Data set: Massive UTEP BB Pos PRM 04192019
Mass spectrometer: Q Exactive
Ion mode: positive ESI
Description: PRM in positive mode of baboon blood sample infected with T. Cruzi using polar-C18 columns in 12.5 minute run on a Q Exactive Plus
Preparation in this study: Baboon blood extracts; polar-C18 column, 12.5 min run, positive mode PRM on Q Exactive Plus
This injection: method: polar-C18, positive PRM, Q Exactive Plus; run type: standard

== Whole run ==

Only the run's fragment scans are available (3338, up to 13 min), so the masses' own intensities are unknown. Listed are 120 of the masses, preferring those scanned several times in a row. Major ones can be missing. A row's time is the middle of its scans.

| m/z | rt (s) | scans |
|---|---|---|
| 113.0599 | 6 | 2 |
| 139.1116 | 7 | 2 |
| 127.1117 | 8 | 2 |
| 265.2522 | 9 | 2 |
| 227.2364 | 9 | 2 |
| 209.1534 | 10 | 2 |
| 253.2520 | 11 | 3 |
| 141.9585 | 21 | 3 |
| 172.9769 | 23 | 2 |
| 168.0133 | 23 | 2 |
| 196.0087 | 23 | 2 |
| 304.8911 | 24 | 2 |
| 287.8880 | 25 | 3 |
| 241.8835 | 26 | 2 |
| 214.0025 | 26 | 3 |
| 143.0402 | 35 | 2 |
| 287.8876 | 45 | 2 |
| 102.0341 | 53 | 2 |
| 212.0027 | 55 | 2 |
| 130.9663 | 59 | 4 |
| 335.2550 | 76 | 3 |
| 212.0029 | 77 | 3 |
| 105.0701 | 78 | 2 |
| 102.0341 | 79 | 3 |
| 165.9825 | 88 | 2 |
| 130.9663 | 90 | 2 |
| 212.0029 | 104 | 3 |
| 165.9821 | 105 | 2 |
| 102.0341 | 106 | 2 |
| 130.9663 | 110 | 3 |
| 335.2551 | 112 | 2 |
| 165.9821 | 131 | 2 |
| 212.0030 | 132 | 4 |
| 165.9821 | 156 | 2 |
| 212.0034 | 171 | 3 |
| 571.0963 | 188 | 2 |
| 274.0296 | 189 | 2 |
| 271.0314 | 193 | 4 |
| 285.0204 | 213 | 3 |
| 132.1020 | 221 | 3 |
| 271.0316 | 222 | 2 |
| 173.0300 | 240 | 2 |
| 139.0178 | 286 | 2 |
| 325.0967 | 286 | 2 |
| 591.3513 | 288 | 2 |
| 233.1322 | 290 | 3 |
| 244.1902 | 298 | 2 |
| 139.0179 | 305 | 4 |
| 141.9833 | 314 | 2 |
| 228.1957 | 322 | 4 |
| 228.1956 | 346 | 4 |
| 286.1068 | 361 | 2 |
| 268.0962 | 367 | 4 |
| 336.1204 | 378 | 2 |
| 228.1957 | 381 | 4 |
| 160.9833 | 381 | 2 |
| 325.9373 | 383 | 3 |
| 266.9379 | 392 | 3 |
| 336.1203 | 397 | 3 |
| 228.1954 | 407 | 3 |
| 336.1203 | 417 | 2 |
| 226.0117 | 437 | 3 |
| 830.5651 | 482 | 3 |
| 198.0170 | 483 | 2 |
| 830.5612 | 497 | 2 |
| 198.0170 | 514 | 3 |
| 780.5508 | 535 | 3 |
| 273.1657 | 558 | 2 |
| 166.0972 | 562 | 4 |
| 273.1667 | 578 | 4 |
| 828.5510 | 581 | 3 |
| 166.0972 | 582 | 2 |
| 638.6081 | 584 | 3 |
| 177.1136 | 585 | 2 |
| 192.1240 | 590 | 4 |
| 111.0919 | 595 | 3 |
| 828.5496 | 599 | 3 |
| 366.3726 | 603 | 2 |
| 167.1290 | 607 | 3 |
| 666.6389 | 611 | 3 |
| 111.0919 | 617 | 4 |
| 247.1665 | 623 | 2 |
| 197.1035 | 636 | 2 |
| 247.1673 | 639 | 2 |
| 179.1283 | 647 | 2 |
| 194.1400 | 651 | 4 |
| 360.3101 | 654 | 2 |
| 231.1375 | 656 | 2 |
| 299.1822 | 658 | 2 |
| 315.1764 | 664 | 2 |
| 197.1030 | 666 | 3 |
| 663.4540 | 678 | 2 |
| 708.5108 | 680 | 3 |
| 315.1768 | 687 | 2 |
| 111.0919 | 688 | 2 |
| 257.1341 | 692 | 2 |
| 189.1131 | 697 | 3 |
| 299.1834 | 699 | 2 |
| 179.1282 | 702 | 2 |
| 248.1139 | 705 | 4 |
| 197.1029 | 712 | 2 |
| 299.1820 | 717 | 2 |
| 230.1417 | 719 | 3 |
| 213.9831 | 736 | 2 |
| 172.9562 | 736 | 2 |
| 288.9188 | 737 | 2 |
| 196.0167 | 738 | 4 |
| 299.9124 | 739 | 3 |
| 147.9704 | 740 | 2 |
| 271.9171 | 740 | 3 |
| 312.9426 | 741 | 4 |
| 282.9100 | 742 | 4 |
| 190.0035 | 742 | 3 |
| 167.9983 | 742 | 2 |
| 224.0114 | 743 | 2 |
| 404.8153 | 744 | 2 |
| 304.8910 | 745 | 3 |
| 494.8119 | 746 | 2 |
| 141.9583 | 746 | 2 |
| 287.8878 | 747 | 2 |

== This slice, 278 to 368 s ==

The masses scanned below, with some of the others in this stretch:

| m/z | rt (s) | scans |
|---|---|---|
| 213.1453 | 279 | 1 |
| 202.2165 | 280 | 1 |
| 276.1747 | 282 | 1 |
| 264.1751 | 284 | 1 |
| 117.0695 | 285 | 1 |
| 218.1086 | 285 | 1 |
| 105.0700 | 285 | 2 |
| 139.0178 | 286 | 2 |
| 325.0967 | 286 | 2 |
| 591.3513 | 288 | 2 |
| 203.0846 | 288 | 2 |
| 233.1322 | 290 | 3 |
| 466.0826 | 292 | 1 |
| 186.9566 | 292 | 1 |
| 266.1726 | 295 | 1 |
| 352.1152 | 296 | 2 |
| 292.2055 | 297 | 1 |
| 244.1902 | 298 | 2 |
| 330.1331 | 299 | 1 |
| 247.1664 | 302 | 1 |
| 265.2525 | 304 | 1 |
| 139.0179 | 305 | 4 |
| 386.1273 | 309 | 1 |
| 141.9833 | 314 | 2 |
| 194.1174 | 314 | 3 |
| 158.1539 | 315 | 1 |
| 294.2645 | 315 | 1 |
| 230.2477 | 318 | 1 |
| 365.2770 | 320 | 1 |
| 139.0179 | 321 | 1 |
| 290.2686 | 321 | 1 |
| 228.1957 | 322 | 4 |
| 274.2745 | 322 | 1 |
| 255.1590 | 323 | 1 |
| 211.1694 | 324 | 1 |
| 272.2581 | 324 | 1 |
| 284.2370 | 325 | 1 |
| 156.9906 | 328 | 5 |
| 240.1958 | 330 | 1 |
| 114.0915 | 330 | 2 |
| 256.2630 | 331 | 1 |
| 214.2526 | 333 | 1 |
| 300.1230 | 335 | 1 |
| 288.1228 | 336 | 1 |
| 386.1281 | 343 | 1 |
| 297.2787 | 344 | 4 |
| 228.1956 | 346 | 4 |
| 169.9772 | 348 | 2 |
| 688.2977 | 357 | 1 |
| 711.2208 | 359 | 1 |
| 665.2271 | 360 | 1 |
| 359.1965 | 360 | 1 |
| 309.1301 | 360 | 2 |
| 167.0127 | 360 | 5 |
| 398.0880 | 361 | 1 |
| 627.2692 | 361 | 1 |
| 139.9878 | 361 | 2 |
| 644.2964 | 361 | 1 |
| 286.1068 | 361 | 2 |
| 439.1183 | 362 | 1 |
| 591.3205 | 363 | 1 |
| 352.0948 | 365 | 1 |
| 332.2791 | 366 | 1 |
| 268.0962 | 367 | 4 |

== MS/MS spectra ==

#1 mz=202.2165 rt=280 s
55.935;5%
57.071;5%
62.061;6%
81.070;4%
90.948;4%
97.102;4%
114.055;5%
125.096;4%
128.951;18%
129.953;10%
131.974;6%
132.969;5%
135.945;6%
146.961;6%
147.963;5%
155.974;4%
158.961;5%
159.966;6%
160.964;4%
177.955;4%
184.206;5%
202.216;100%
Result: Ion C12H28NO+, likely [M+H]+ of C12H27NO; structure open.

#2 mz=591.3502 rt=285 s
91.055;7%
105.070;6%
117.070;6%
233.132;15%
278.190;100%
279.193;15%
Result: Small ions: 117.070 C9H9+, 105.070 C8H9+, 91.055 C7H7+.

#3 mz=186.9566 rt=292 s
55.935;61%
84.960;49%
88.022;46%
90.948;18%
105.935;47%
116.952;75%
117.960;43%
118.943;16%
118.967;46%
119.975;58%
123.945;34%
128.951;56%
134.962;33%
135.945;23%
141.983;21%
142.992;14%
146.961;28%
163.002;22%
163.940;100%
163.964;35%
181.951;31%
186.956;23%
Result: Reads as inorganic or metal-containing ion.

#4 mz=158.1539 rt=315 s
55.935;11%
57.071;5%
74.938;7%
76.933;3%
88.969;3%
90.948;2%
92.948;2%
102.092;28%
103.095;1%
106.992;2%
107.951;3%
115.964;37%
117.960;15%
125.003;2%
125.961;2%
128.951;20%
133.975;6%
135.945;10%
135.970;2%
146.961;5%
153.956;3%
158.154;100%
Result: The ion is C9H20NO+. A better scan would help confirm this.

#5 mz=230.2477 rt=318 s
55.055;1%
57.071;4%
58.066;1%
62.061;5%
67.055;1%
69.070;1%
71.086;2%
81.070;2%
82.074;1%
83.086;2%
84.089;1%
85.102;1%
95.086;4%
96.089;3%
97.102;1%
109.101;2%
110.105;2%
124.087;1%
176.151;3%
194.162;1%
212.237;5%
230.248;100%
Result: Ion C14H32NO+, likely [M+H]+ of C14H31NO; structure open.
Assigned peaks:
  55.055 = C4H7+
  57.071 = C4H9+ loss of C10H23NO
  58.066 = C3H8N+ loss of C11H24O
  62.061 = C2H8NO+ loss of C12H24
  67.055 = C5H7+
  69.070 = C5H9+
  71.086 = C5H11+ loss of C9H21NO
  81.070 = C6H9+
  83.086 = C6H11+
  85.102 = C6H13+ loss of C8H19NO
  95.086 = C7H11+
  97.102 = C7H13+
  109.101 = C8H13+
  212.237 = C14H30N+ loss of H2O
  230.248 = C14H32NO+ precursor

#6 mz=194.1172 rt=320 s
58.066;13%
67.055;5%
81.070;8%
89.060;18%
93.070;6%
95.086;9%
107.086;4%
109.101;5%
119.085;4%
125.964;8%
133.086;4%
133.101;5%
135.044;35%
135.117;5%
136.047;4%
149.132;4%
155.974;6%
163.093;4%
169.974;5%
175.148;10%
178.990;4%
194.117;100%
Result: Ion C11H16NO2+, likely [M+H]+ of C11H15NO2; structure open.
Assigned peaks:
  58.066 = C3H8N+ loss of C8H8O2
  67.055 = C5H7+ loss of C6H9NO2
  81.070 = C6H9+ loss of C5H7NO2
  93.070 = C7H9+ loss of C4H7NO2
  95.086 = C7H11+ loss of C4H5NO2
  107.086 = C8H11+ loss of C3H5NO2
  109.101 = C8H13+ loss of C3H3NO2
  119.085 = C9H11+ loss of C2H5NO2
  133.101 = C10H13+ loss of CH3NO2
  135.044 = C8H7O2+ loss of C3H9N
  135.117 = C10H15+ loss of CHNO2
  194.117 = C11H16NO2+ precursor

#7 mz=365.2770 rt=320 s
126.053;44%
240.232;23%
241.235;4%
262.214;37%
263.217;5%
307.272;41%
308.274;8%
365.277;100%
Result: [M+Na]+ of C19H38N2O3: Lauramidopropyl betaine, CCCCCCCCCCCC(=O)NCCC[N+](C)(C)CC(=O)[O-], or an isomer much like it. Class: Carboxylic acids and derivatives.
Assigned peaks:
  126.053 = C4H9NNaO2+
  240.232 = C15H30NO+ loss of C4H8NNaO2
  262.214 = C15H29NNaO+ loss of C4H9NO2
  307.272 = C17H36N2NaO+ loss of C2H2O2
  365.277 = C19H38N2NaO3+ precursor

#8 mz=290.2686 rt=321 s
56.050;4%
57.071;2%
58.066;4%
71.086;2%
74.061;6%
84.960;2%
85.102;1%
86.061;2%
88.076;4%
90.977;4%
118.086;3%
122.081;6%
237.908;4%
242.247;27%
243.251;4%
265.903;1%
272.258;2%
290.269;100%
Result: The ion is C16H36NO3+. Class: Organonitrogen compounds.
Assigned peaks:
  56.050 = C3H6N+
  57.071 = C4H9+
  58.066 = C3H8N+
  71.086 = C5H11+
  74.061 = C3H8NO+
  85.102 = C6H13+
  86.061 = C4H8NO+
  88.076 = C4H10NO+
  118.086 = C5H12NO2+ loss of C11H24O
  122.081 = C4H12NO3+ loss of C12H24
  242.247 = C15H32NO+ loss of CH4O2
  272.258 = C16H34NO2+ loss of H2O
  290.269 = C16H36NO3+ precursor

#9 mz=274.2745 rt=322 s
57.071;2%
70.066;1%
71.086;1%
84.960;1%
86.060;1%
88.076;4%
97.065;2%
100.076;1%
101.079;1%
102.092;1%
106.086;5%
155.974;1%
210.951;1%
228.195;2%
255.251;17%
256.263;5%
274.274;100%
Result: Ion C16H36NO2+, likely [M+H]+ of C16H35NO2; structure open.
Assigned peaks:
  57.071 = C4H9+
  70.066 = C4H8N+
  71.086 = C5H11+
  86.060 = C4H8NO+
  88.076 = C4H10NO+ loss of C12H26O
  97.065 = C6H9O+
  100.076 = C5H10NO+
  102.092 = C5H12NO+ loss of C11H24O
  106.086 = C4H12NO2+ loss of C12H24
  256.263 = C16H34NO+ loss of H2O
  274.274 = C16H36NO2+ precursor
Possible structures (probability):
  Lauryldiethanolamine, CCCCCCCCCCCCN(CCO)CCO as [M+H]+: 0.33
  Palmitic acid, CCCCCCCCCCCCCCCC(=O)O as [M+NH4]+: 0.30
  none of these: 0.37

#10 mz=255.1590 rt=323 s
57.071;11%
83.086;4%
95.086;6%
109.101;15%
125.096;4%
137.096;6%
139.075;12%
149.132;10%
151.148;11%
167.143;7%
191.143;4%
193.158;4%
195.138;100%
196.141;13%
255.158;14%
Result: The ion is C14H23O4+.
Assigned peaks:
  57.071 = C4H9+ loss of C10H14O4
  83.086 = C6H11+ loss of C8H12O4
  95.086 = C7H11+ loss of C7H12O4
  109.101 = C8H13+ loss of C6H10O4
  125.096 = C8H13O+ loss of C6H10O3
  137.096 = C9H13O+ loss of C5H10O3
  139.075 = C8H11O2+ loss of C6H12O2
  149.132 = C11H17+ loss of C3H6O4
  151.148 = C11H19+ loss of C3H4O4
  167.143 = C11H19O+ loss of C3H4O3
  191.143 = C13H19O+ loss of CH2O2 + H2O
  193.158 = C13H21O+ loss of CH2O3
  195.138 = C12H19O2+ loss of C2H4O2
  255.158 = C14H23O4+ precursor

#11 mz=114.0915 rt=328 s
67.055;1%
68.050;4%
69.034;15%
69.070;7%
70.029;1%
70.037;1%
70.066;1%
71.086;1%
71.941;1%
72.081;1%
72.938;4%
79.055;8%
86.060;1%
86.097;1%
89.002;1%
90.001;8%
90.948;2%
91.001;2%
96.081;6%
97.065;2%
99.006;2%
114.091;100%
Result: The ion is C6H12NO+.
Assigned peaks:
  67.055 = C5H7+ loss of CH5NO
  68.050 = C4H6N+ loss of C2H6O
  69.034 = C4H5O+ loss of C2H7N
  69.070 = C5H9+ loss of CH3NO
  70.029 = C3H4NO+ loss of C3H8
  70.066 = C4H8N+ loss of C2H4O
  71.086 = C5H11+ loss of HNCO
  72.081 = C4H10N+ loss of C2H2O
  79.055 = C6H7+ loss of H2O + NH3
  86.060 = C4H8NO+ loss of C2H4
  86.097 = C5H12N+ loss of CO
  96.081 = C6H10N+ loss of H2O
  97.065 = C6H9O+ loss of NH3
  114.091 = C6H12NO+ precursor
Possible structures (probability):
  Caprolactam, OC1=NCCCCC1 as [M+H]+: 0.32
  Aminocaproic acid, NCCCCCC(=O)O as [M+H-H2O]+: 0.05
  none of these: 0.63

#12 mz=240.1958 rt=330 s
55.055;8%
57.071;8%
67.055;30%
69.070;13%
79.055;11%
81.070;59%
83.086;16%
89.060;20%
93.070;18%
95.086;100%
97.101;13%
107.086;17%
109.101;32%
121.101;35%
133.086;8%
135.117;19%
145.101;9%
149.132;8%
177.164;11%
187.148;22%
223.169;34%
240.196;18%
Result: The ion is C14H26NO2+.
Assigned peaks:
  55.055 = C4H7+ loss of C10H19NO2
  57.071 = C4H9+ loss of C10H17NO2
  67.055 = C5H7+ loss of C9H19NO2
  69.070 = C5H9+ loss of C9H17NO2
  79.055 = C6H7+ loss of C8H19NO2
  81.070 = C6H9+ loss of C8H17NO2
  83.086 = C6H11+ loss of C8H15NO2
  93.070 = C7H9+ loss of C7H17NO2
  95.086 = C7H11+ loss of C7H15NO2
  97.101 = C7H13+ loss of C7H13NO2
  107.086 = C8H11+ loss of C6H15NO2
  109.101 = C8H13+ loss of C6H13NO2
  121.101 = C9H13+ loss of C5H13NO2
  135.117 = C10H15+ loss of C4H11NO2
  145.101 = C11H13+
  149.132 = C11H17+ loss of C3H9NO2
  177.164 = C13H21+ loss of CH5NO2
  187.148 = C14H19+ loss of 2 H2O + NH3
  223.169 = C14H23O2+ loss of NH3
  240.196 = C14H26NO2+ precursor

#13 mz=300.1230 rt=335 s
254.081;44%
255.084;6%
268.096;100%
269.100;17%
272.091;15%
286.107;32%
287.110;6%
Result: Ion C17H18NO4+, likely [M+H]+ of C17H17NO4; structure open.
Assigned peaks:
  254.081 = C15H12NO3+ loss of C2H6O
  268.096 = C16H14NO3+ loss of CH4O
  272.091 = C15H14NO4+ loss of C2H4
  286.107 = C16H16NO4+ loss of CH2

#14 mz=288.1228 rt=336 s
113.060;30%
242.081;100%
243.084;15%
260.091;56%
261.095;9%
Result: Ion C16H18NO4+, likely [M+H]+ of C16H17NO4; structure open.
Assigned peaks:
  113.060 = C6H9O2+ loss of C10H9NO2
  242.081 = C14H12NO3+ loss of C2H6O
  260.091 = C14H14NO4+ loss of C2H4

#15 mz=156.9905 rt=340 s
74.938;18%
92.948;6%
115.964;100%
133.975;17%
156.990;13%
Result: Reads as inorganic or metal-containing ion.

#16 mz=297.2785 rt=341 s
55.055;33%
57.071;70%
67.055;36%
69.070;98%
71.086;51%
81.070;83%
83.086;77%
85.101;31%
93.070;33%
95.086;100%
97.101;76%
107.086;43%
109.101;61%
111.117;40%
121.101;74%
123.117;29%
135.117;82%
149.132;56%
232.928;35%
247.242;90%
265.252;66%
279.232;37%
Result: Tentatively the lipid FA 18:1 methyl ester (C19H36O2, [M+H]+).
Assigned peaks:
  55.055 = C4H7+
  57.071 = C4H9+
  67.055 = C5H7+
  69.070 = C5H9+
  71.086 = C5H11+
  81.070 = C6H9+
  83.086 = C6H11+
  85.101 = C6H13+
  93.070 = C7H9+
  95.086 = C7H11+
  97.101 = C7H13+
  107.086 = C8H11+
  109.101 = C8H13+ loss of C11H24O2
  111.117 = C8H15+ loss of C11H22O2
  121.101 = C9H13+
  123.117 = C9H15+ loss of C10H22O2
  135.117 = C10H15+
  149.132 = C11H17+
  247.242 = C18H31+
  265.252 = C18H33O+ loss of CH4O

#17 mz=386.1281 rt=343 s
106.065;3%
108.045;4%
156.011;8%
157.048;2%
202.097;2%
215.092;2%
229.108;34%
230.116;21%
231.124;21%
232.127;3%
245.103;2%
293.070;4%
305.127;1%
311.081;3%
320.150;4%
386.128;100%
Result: Ion C18H20N5O3S+, likely [M+H]+ of C18H19N5O3S; structure open. Class: Benzene and substituted derivatives.
Assigned peaks:
  106.065 = C7H8N+
  108.045 = C6H6NO+
  156.011 = C6H6NO2S+
  202.097 = C11H12N3O+ loss of C7H8N2O2S
  215.092 = C11H11N4O+ loss of C7H9NO2S
  229.108 = C12H13N4O+ loss of C6H7NO2S
  231.124 = C12H15N4O+ loss of C6H5NO2S
  245.103 = C12H13N4O2+ loss of C6H7NOS
  293.070 = C12H13N4O3S+ loss of C6H7N
  320.150 = C18H18N5O+ loss of H2O2S
  386.128 = C18H20N5O3S+ precursor
Possible structures for C18H19N5O3S [M+H]+ (probability):
  Nc1ccc(S(=O)(=O)Nc2nc3ccccc3nc2N2CCOCC2)cc1: 0.11
  none of these: 0.89

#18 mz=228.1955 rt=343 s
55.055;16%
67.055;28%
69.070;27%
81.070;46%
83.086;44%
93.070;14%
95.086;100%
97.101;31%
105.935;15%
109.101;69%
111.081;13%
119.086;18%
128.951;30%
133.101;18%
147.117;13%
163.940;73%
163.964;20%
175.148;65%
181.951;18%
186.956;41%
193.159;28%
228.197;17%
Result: The ion is C13H26NO2+.
Assigned peaks:
  55.055 = C4H7+ loss of C9H19NO2
  67.055 = C5H7+ loss of C8H19NO2
  69.070 = C5H9+ loss of C8H17NO2
  81.070 = C6H9+ loss of C7H17NO2
  83.086 = C6H11+ loss of C7H15NO2
  93.070 = C7H9+
  95.086 = C7H11+ loss of C6H15NO2
  97.101 = C7H13+ loss of C6H13NO2
  109.101 = C8H13+ loss of C5H13NO2
  111.081 = C7H11O+ loss of C6H15NO
  119.086 = C9H11+
  133.101 = C10H13+
  147.117 = C11H15+
  175.148 = C13H19+ loss of 2 H2O + NH3
  193.159 = C13H21O+ loss of H2O + NH3
  228.197 = C13H26NO2+ precursor

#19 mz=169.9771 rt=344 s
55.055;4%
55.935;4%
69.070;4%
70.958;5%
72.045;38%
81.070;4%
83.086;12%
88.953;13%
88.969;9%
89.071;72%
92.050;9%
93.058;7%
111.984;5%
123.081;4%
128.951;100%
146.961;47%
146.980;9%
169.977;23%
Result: Reads as inorganic or metal-containing ion.

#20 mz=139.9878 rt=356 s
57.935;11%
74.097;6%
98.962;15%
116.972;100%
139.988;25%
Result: Reads as inorganic or metal-containing ion. A better scan would help confirm this.

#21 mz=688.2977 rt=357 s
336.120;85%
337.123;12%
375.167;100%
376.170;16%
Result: Ranked ion formulas (unconfirmed): C35H46NO13+ 0.11.

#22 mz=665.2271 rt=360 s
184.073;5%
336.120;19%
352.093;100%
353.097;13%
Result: Ranked ion formulas (unconfirmed): C28H41O18+ 0.84. The first would be C28H40O18 as [M+H]+.

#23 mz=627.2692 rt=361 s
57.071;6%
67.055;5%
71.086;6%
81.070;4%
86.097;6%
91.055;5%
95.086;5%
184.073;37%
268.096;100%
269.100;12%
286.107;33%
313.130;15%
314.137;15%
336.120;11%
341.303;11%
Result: Small ions: 95.086 C7H11+, 86.097 C5H12N+, 71.086 C5H11+, 57.071 C4H9+.

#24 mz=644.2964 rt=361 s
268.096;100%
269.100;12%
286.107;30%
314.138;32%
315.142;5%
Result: [2M+NH4]+ of C18H19NO4, probably Coumarin 314, CCOC(=O)c1cc2cc3c4c(c2oc1=O)CCCN4CCC3. Class: Coumarins and derivatives. Another ion of the same compound would help confirm this.
Assigned peaks:
  268.096 = C16H14NO3+ from *C(=O)c1cc2cc3c4c(c2oc1=O)CCCN4CCC3
  286.107 = C16H16NO4+ from *OC(=O)c1cc2cc3c4c(c2oc1=O)CCCN4CCC3
  314.138 = C18H20NO4+

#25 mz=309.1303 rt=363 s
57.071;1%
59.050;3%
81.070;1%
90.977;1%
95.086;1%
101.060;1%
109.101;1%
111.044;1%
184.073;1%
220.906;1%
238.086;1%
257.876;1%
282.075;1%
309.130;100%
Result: Small ions: 109.101 C8H13+, 101.060 C5H9O2+, 95.086 C7H11+, 81.070 C6H9+, 59.050 C3H7O+, 57.071 C4H9+.

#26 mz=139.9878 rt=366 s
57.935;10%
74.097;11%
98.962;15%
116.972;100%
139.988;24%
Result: Reads as inorganic or metal-containing ion. A better scan would help confirm this.

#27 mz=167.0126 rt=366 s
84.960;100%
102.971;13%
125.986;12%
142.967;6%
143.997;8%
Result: Reads as inorganic or metal-containing ion.

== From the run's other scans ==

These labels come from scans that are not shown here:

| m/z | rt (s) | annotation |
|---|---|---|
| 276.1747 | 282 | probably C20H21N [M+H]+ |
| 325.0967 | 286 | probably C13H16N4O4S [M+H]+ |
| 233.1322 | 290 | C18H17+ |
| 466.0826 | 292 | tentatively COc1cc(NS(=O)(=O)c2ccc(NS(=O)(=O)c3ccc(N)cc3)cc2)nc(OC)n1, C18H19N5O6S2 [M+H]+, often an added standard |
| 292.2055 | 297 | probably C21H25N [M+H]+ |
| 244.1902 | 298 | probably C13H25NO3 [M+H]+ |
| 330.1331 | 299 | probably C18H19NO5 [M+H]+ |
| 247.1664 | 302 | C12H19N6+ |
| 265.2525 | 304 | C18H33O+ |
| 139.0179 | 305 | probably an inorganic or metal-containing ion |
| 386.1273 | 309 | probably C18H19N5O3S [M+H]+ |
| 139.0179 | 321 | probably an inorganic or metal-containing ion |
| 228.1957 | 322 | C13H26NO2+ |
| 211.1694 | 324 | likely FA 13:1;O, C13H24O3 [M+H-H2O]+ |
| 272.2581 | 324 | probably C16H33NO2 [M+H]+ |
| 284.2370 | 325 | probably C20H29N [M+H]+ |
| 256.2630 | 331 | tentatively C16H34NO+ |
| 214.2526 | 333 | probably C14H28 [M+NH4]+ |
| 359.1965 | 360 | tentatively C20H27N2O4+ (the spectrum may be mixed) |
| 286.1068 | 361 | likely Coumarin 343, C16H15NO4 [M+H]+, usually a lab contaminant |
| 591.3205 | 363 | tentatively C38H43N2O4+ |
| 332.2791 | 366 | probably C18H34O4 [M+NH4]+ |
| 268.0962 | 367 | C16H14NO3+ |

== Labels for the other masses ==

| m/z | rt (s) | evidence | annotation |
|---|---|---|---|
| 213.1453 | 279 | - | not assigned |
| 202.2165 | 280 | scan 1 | probably C12H27NO [M+H]+ |
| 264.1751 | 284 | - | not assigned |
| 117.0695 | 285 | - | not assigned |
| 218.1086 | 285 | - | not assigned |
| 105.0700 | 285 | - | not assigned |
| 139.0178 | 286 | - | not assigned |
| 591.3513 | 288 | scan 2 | not assigned |
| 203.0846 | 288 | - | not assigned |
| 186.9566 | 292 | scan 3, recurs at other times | probably an inorganic or metal-containing ion (perhaps background, or a peak's tail) |
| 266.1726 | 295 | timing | probably [M+Na]+ of the molecule that gives 244.1902 (C13H25NO3) |
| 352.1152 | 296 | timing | probably [M+Na]+ of the molecule that gives 330.1331 (C18H19NO5) |
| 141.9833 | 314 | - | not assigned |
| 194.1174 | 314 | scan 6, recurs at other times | probably C11H15NO2 [M+H]+ (perhaps background, or a peak's tail) |
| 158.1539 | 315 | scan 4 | probably C9H20NO+ |
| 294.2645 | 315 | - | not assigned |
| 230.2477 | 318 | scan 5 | probably C14H31NO [M+H]+ |
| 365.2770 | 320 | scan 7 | Lauramidopropyl betaine or an isomer, C19H38N2O3 [M+Na]+, usually a lab contaminant |
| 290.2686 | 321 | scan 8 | C16H36NO3+ |
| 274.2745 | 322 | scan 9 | probably C16H35NO2 [M+H]+ |
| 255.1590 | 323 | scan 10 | C14H23O4+ |
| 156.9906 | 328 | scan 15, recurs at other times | probably an inorganic or metal-containing ion (perhaps background, or a peak's tail) |
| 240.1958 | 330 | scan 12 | C14H26NO2+ |
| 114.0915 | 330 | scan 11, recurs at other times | C6H12NO+ (perhaps background, or a peak's tail) |
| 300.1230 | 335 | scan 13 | probably C17H17NO4 [M+H]+ |
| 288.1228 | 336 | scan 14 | probably C16H17NO4 [M+H]+ |
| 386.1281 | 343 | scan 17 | probably C18H19N5O3S [M+H]+ |
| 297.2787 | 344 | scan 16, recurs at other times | tentatively FA 18:1 methyl ester, C19H36O2 [M+H]+ (perhaps background, or a peak's tail) |
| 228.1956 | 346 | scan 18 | C13H26NO2+ |
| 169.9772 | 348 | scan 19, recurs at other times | probably an inorganic or metal-containing ion (perhaps background, or a peak's tail) |
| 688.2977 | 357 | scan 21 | not assigned |
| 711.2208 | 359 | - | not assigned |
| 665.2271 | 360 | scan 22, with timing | probably [2M+K]+ of the molecule that gives 644.2964 (likely Coumarin 314), usually a lab contaminant |
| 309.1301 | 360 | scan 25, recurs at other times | not assigned (perhaps background, or a peak's tail) |
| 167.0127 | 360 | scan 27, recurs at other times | probably an inorganic or metal-containing ion (perhaps background, or a peak's tail) |
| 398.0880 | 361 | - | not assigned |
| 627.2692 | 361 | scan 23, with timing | probably [2M+H]+ of the molecule that gives 644.2964 (likely Coumarin 314), usually a lab contaminant |
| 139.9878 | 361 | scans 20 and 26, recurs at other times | probably an inorganic or metal-containing ion (perhaps background, or a peak's tail) |
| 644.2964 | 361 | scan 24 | likely Coumarin 314, C18H19NO4 [2M+NH4]+, usually a lab contaminant |
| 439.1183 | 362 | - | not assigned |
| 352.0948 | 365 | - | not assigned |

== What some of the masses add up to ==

- At 298 s, 2 masses probably come from one molecule, C13H25NO3: 244.1902 [M+H]+ and 266.1726 [M+Na]+.
- At 299 s, 2 masses probably come from one molecule, C18H19NO5: 330.1331 [M+H]+ and 352.1152 [M+Na]+.
- At 361 s, 3 masses probably come from one molecule, likely Coumarin 314 (C18H19NO4), usually a lab contaminant: 644.2964 [2M+NH4]+, 627.2692 [2M+H]+ and 665.2271 [2M+K]+.